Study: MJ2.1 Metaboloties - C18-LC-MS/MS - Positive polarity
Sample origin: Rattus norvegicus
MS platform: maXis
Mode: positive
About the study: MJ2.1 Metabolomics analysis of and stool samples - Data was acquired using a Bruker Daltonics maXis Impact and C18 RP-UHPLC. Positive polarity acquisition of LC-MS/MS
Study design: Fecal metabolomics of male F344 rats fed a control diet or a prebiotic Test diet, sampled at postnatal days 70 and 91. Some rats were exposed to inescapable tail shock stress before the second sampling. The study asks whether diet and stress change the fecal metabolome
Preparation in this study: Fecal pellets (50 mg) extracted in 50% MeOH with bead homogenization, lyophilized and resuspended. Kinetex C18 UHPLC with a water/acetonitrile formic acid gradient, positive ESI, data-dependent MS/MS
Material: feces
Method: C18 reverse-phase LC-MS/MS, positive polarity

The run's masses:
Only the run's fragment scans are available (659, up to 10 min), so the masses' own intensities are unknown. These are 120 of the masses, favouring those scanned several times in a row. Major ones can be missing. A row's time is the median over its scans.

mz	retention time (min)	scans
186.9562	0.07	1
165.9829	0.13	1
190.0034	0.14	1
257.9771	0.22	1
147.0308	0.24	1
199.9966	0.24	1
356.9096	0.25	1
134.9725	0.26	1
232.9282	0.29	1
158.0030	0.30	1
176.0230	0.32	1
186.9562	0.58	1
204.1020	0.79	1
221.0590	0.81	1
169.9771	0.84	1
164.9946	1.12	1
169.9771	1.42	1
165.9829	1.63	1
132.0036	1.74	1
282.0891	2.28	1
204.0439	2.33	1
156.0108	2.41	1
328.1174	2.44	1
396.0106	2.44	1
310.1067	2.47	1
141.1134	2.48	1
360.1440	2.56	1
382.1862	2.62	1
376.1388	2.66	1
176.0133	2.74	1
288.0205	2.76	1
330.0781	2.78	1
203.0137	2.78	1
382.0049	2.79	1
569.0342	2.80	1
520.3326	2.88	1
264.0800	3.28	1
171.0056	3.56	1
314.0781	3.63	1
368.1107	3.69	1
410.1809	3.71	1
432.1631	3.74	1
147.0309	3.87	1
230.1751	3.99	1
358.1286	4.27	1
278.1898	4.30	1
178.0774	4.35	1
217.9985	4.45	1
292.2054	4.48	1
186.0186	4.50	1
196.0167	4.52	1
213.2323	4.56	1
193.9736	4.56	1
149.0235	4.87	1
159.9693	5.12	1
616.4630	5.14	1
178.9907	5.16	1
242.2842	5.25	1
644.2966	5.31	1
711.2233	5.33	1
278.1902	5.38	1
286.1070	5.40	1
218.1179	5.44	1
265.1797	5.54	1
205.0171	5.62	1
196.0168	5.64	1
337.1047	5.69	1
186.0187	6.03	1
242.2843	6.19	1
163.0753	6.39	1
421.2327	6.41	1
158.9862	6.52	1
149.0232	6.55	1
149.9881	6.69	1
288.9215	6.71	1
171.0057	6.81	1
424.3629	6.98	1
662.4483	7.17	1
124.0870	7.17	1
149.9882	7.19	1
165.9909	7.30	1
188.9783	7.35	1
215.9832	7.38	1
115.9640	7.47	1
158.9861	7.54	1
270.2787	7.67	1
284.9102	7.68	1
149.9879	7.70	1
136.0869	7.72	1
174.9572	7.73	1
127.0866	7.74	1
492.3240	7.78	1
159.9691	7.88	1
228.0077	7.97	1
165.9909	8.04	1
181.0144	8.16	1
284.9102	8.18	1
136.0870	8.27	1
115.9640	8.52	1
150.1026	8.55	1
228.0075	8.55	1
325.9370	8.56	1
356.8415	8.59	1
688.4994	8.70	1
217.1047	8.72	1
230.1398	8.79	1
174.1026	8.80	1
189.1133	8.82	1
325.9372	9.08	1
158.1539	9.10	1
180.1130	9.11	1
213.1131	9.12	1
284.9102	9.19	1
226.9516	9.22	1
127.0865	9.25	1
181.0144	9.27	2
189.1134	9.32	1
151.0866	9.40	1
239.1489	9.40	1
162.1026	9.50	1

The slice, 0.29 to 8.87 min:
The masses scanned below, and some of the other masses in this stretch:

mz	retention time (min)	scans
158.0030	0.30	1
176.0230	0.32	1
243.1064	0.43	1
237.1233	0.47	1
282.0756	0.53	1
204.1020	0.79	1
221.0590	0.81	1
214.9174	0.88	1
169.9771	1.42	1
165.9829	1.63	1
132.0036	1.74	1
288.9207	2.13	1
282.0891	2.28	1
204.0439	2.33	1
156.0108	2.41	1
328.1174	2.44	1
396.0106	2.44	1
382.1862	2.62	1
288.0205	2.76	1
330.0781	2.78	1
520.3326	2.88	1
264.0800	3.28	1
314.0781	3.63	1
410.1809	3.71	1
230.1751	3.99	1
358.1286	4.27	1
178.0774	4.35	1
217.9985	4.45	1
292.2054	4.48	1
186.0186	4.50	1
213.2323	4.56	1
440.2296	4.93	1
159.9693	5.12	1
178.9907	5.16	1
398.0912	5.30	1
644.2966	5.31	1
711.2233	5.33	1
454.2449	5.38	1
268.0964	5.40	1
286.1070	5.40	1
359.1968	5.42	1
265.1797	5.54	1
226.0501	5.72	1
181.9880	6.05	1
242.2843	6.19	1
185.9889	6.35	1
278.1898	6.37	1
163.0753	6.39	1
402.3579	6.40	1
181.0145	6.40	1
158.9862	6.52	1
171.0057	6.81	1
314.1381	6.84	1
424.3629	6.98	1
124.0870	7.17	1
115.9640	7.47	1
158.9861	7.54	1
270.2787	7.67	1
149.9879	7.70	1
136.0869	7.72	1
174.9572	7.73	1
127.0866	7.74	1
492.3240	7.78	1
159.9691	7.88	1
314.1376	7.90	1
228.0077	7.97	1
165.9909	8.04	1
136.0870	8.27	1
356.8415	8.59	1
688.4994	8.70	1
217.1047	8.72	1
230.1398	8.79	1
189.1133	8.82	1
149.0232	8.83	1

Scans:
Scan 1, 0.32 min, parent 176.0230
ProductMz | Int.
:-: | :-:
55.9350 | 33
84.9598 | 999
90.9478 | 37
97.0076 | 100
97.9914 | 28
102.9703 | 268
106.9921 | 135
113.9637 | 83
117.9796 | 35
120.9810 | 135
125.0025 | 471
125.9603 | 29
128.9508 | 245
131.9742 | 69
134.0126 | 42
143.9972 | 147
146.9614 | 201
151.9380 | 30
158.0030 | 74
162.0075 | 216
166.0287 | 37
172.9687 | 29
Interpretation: Reads as inorganic or metal-containing ion.

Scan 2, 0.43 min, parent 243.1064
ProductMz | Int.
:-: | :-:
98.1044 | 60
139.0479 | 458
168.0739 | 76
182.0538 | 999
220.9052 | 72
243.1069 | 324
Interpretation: Best ion formula, uncertain: C7H16N4NaO4+. This ion alone may not settle the call.
Annotated peaks:
- m/z 139.0479 C4H8N2NaO2+
- m/z 168.0739 C5H11N3NaO2+
- m/z 182.0538 C5H9N3NaO3+
- m/z 243.1069 precursor

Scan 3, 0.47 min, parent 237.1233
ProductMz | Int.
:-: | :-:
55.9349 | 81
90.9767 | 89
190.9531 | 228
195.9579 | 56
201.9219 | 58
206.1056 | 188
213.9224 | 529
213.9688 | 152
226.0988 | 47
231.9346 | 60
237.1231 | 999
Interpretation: Best ion formula, uncertain: C12H17N2O3+.

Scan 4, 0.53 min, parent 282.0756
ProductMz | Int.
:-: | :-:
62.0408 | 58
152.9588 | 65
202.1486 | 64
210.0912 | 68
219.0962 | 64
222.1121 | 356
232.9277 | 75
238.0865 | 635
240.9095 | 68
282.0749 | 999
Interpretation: Best ion formula, uncertain: C16H12NO4+.
Annotated peaks:
- m/z 210.0912 C14H12NO+
- m/z 238.0865 C15H12NO2+
- m/z 282.0749 precursor
Candidates for C16H11NO4 [M+H]+, with the chance of each:
- [1-(2-hydroxyphenyl)isoquinolin-4-yl] hydrogen carbonate, O=C(O)Oc1cnc(-c2ccccc2O)c2ccccc12 (0.12)
- something else (0.88)

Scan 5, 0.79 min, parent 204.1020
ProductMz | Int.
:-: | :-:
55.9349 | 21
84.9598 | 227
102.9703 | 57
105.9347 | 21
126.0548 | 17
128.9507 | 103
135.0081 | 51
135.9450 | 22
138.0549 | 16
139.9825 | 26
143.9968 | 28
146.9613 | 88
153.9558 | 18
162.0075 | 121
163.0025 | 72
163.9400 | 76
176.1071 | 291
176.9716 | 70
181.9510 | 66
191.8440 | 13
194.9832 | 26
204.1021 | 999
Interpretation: Best ion formula, uncertain: C12H14NO2+.

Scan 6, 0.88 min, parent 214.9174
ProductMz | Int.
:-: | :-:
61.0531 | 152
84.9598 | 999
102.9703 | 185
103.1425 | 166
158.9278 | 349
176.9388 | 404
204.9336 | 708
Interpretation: Reads as inorganic or metal-containing ion.

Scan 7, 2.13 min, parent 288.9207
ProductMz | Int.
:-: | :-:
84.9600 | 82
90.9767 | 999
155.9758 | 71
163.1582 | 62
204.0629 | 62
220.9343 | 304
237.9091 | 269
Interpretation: Reads as inorganic or metal-containing ion.

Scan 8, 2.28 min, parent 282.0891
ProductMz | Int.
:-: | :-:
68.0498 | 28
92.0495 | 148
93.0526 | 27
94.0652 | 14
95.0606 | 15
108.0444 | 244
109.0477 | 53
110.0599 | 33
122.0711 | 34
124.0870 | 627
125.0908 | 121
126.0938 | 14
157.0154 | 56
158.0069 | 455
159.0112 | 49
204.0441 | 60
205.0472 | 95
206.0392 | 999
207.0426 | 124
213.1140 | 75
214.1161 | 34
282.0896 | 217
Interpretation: Unassigned.

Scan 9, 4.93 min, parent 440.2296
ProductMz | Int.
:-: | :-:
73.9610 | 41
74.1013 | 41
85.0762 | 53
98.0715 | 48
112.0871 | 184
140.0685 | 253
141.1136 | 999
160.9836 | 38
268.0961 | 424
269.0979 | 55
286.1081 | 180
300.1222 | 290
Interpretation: No annotation.

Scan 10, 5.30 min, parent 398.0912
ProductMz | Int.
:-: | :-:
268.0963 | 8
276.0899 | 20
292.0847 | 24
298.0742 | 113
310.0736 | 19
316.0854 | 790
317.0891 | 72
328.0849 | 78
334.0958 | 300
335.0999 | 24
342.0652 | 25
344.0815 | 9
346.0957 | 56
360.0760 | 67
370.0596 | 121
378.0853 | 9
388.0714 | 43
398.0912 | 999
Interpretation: Mass differences fit C2H4 to 370.0596. Tentative formulas, best first: C17H20NO8S+, score 0.54. Assuming C17H20NO8S+: fragment formulas: 370.0596 C15H16NO8S+, 360.0760 C14H18NO8S+, 328.0849 C14H18NO6S+, 316.0854 C13H18NO6S+, 298.0742 C13H16NO5S+.

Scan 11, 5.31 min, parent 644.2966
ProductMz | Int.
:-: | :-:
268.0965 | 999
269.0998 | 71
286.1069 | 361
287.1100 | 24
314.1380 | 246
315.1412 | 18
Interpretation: Best ion formula, uncertain: C36H42N3O8+. This ion alone may not settle the call.
Annotated peaks:
- m/z 268.0965 C16H14NO3+
- m/z 286.1069 C16H16NO4+
- m/z 314.1380 C18H20NO4+

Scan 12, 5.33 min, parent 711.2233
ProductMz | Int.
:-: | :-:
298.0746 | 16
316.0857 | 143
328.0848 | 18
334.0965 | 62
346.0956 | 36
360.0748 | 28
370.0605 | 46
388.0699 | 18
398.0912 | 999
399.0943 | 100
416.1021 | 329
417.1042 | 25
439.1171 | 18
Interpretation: Tentative formulas, best first: C31H39N2O17+, score 0.11.

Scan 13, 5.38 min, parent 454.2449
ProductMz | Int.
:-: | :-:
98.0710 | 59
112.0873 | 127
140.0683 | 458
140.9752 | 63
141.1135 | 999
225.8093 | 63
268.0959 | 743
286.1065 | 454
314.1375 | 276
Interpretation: Unknown.

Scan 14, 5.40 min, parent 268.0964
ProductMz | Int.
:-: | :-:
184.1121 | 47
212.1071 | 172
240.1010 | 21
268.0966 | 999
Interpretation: Composition C16H14NO3+; not identified further. Class: Coumarins and derivatives.
Annotated peaks:
- m/z 184.1121 C13H14N+
- m/z 212.1071 C14H14NO+
- m/z 240.1010 C15H14NO2+
- m/z 268.0966 precursor

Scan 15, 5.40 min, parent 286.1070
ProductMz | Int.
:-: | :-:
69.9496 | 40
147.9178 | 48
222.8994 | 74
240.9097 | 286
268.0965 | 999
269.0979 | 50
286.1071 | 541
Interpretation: Likely Coumarin 343, O=C(O)c1cc2cc3c4c(c2oc1=O)CCCN4CCC3 (C16H15NO4, [M+H]+).
Annotated peaks:
- m/z 268.0965 C16H14NO3+
- m/z 286.1071 precursor
Candidates for C16H15NO4 [M+H]+, with the chance of each:
- Coumarin 343, O=C(O)c1cc2cc3c4c(c2oc1=O)CCCN4CCC3 (0.75)
- something else (0.25)

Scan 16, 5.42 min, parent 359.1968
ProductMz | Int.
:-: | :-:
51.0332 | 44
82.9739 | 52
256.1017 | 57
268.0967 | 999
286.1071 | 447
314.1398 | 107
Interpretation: Best ion formula, uncertain: C20H27N2O4+. Much of the strong signal is not assigned to this ion.

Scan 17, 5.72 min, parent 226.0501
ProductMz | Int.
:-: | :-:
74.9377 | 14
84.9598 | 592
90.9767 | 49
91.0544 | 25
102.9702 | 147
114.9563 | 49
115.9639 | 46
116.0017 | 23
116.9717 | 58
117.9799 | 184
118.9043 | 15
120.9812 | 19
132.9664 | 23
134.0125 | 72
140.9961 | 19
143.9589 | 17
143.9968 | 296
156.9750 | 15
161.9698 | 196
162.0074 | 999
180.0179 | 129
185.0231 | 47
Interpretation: Probably not a sample metabolite as such: calcium adduct ion, CaC7H12N3O3+.

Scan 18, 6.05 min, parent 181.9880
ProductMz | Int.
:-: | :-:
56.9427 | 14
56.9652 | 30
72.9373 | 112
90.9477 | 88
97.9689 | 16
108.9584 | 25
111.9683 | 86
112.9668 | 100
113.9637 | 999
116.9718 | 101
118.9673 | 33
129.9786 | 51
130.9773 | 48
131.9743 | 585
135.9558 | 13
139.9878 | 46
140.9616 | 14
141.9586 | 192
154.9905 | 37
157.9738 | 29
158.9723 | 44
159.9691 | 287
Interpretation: Reads as inorganic or metal-containing ion.

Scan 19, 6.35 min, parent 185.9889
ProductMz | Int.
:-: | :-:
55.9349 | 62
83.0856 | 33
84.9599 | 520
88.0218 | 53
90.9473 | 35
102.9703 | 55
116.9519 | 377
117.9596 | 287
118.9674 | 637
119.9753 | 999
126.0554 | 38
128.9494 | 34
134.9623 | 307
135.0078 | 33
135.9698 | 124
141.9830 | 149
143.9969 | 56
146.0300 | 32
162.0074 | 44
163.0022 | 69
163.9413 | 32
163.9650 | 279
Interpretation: Reads as inorganic or metal-containing ion.

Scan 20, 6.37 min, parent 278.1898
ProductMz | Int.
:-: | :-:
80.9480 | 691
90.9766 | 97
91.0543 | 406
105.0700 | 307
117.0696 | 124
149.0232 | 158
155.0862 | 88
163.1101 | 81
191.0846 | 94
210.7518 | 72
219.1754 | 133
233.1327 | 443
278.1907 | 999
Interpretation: Composition C20H24N+; not identified further. Class: Dibenzocycloheptenes.
Annotated peaks:
- m/z 91.0543 C7H7+
- m/z 105.0700 C8H9+
- m/z 117.0696 C9H9+
- m/z 155.0862 C12H11+
- m/z 191.0846 C15H11+
- m/z 233.1327 C18H17+
- m/z 278.1907 precursor

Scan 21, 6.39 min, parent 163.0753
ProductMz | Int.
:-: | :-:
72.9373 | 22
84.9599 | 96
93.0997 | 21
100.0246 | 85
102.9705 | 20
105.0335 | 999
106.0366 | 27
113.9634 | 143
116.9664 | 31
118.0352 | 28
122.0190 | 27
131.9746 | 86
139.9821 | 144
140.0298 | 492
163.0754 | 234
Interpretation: Composition C10H11O2+; not identified further.
Annotated peaks:
- m/z 105.0335 C7H5O+
- m/z 163.0754 precursor
Candidates, with the chance of each:
- 3-hydroxypropyl benzoate, O=C(OCCCO)c1ccccc1 as [M+H-H2O]+ (0.05)
- Benzoylacetone, CC(=O)CC(=O)c1ccccc1 as [M+H]+ (0.05)
- Allyl benzoate, C=CCOC(=O)c1ccccc1 as [M+H]+ (0.04)
- something else (0.86)

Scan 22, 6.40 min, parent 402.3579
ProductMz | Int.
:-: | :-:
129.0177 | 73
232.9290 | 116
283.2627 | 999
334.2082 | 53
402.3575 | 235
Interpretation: Composition C23H48NO4+; not identified further.
Annotated peaks:
- m/z 283.2627 C18H35O2+
- m/z 402.3575 precursor

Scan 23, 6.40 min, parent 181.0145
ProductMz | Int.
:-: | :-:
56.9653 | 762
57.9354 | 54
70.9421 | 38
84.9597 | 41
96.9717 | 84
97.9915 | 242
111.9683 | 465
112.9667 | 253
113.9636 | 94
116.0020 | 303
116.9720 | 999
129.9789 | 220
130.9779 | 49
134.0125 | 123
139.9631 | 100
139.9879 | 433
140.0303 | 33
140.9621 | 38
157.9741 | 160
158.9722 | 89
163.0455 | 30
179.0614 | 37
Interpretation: Reads as inorganic or metal-containing ion.

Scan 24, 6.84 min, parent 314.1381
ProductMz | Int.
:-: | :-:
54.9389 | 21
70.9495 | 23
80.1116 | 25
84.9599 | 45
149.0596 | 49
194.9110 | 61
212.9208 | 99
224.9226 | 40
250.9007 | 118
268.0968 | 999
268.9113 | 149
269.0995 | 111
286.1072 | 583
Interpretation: Likely Coumarin 314, CCOC(=O)c1cc2cc3c4c(c2oc1=O)CCCN4CCC3 or a close isomer (C18H19NO4, [M+H]+). Class: Coumarins and derivatives.
Annotated peaks:
- m/z 149.0596 C9H9O2+
- m/z 268.0968 C16H14NO3+
- m/z 286.1072 C16H16NO4+
Candidates for C18H19NO4 [M+H]+, with the chance of each:
- Coumarin 314, CCOC(=O)c1cc2cc3c4c(c2oc1=O)CCCN4CCC3 (0.44)
- something else (0.56)

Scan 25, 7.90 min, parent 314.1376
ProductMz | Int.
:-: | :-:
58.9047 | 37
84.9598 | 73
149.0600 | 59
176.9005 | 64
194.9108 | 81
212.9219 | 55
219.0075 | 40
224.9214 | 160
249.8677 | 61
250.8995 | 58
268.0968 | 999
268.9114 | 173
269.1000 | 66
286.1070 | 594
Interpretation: Likely Coumarin 314, CCOC(=O)c1cc2cc3c4c(c2oc1=O)CCCN4CCC3 or a close isomer (C18H19NO4, [M+H]+).
Annotated peaks:
- m/z 149.0600 C9H9O2+
- m/z 268.0968 C16H14NO3+
- m/z 286.1070 C16H16NO4+
Candidates for C18H19NO4 [M+H]+, with the chance of each:
- Coumarin 314, CCOC(=O)c1cc2cc3c4c(c2oc1=O)CCCN4CCC3 (0.44)
- something else (0.56)

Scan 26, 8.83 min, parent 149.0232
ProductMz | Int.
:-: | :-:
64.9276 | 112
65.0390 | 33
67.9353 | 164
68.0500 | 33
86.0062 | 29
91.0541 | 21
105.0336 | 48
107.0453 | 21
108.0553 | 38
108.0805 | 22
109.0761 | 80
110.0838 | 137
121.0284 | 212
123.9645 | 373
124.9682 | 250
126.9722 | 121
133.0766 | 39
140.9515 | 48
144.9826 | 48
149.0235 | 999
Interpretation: Composition C8H5O3+; not identified further.

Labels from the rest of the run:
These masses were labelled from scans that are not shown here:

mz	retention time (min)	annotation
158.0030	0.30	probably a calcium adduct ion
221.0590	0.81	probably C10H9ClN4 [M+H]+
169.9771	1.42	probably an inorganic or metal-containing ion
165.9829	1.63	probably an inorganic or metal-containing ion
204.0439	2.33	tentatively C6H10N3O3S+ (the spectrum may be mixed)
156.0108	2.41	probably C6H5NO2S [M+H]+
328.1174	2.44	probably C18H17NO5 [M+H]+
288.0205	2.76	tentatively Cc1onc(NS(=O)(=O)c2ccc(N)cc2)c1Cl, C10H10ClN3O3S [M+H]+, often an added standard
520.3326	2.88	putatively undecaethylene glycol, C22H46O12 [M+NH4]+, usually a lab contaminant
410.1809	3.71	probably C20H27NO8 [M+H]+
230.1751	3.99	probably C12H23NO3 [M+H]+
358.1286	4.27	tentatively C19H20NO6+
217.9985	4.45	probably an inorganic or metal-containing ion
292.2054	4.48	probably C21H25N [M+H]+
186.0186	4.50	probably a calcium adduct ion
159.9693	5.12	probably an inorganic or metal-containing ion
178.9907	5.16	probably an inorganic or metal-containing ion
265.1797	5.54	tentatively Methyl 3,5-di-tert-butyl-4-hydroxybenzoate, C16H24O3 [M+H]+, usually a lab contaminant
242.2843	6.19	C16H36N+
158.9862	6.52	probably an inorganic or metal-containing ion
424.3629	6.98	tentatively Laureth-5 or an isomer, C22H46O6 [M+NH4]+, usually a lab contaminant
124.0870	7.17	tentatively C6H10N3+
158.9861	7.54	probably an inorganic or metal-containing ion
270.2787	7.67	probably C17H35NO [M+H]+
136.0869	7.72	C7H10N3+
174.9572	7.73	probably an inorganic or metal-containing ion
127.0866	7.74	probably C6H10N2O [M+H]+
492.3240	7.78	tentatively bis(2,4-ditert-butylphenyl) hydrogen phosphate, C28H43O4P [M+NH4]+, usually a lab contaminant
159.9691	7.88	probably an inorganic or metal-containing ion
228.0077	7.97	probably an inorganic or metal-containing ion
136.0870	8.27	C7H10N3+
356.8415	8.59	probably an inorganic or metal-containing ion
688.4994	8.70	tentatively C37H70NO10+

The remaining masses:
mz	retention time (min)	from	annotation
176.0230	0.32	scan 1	probably an inorganic or metal-containing ion
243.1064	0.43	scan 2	tentatively C7H16N4NaO4+
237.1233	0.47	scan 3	tentatively C12H17N2O3+
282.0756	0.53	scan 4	tentatively C16H12NO4+
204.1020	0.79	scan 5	tentatively C12H14NO2+
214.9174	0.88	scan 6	probably an inorganic or metal-containing ion
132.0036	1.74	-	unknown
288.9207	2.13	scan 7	probably an inorganic or metal-containing ion
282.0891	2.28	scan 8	unknown
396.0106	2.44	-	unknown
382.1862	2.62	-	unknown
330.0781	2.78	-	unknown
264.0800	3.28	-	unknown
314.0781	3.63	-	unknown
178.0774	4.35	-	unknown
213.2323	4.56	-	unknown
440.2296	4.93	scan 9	unknown
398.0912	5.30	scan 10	unknown
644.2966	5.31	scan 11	tentatively C36H42N3O8+
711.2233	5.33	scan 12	unknown
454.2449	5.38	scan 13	unknown
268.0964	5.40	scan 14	C16H14NO3+
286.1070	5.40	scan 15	likely Coumarin 343, C16H15NO4 [M+H]+, usually a lab contaminant
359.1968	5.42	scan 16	tentatively C20H27N2O4+ (the spectrum may be mixed)
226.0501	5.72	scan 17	probably a calcium adduct ion
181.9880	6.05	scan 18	probably an inorganic or metal-containing ion
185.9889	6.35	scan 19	probably an inorganic or metal-containing ion
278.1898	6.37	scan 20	C20H24N+
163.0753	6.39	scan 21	C10H11O2+
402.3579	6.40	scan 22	C23H48NO4+
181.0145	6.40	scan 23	probably an inorganic or metal-containing ion
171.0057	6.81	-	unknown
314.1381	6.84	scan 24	likely Coumarin 314 or an isomer, C18H19NO4 [M+H]+, usually a lab contaminant
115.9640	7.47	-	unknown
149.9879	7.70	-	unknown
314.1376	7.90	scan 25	likely Coumarin 314 or an isomer, C18H19NO4 [M+H]+, usually a lab contaminant
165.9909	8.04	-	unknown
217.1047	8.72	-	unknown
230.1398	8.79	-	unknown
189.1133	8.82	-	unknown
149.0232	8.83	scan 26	probably C8H5O3+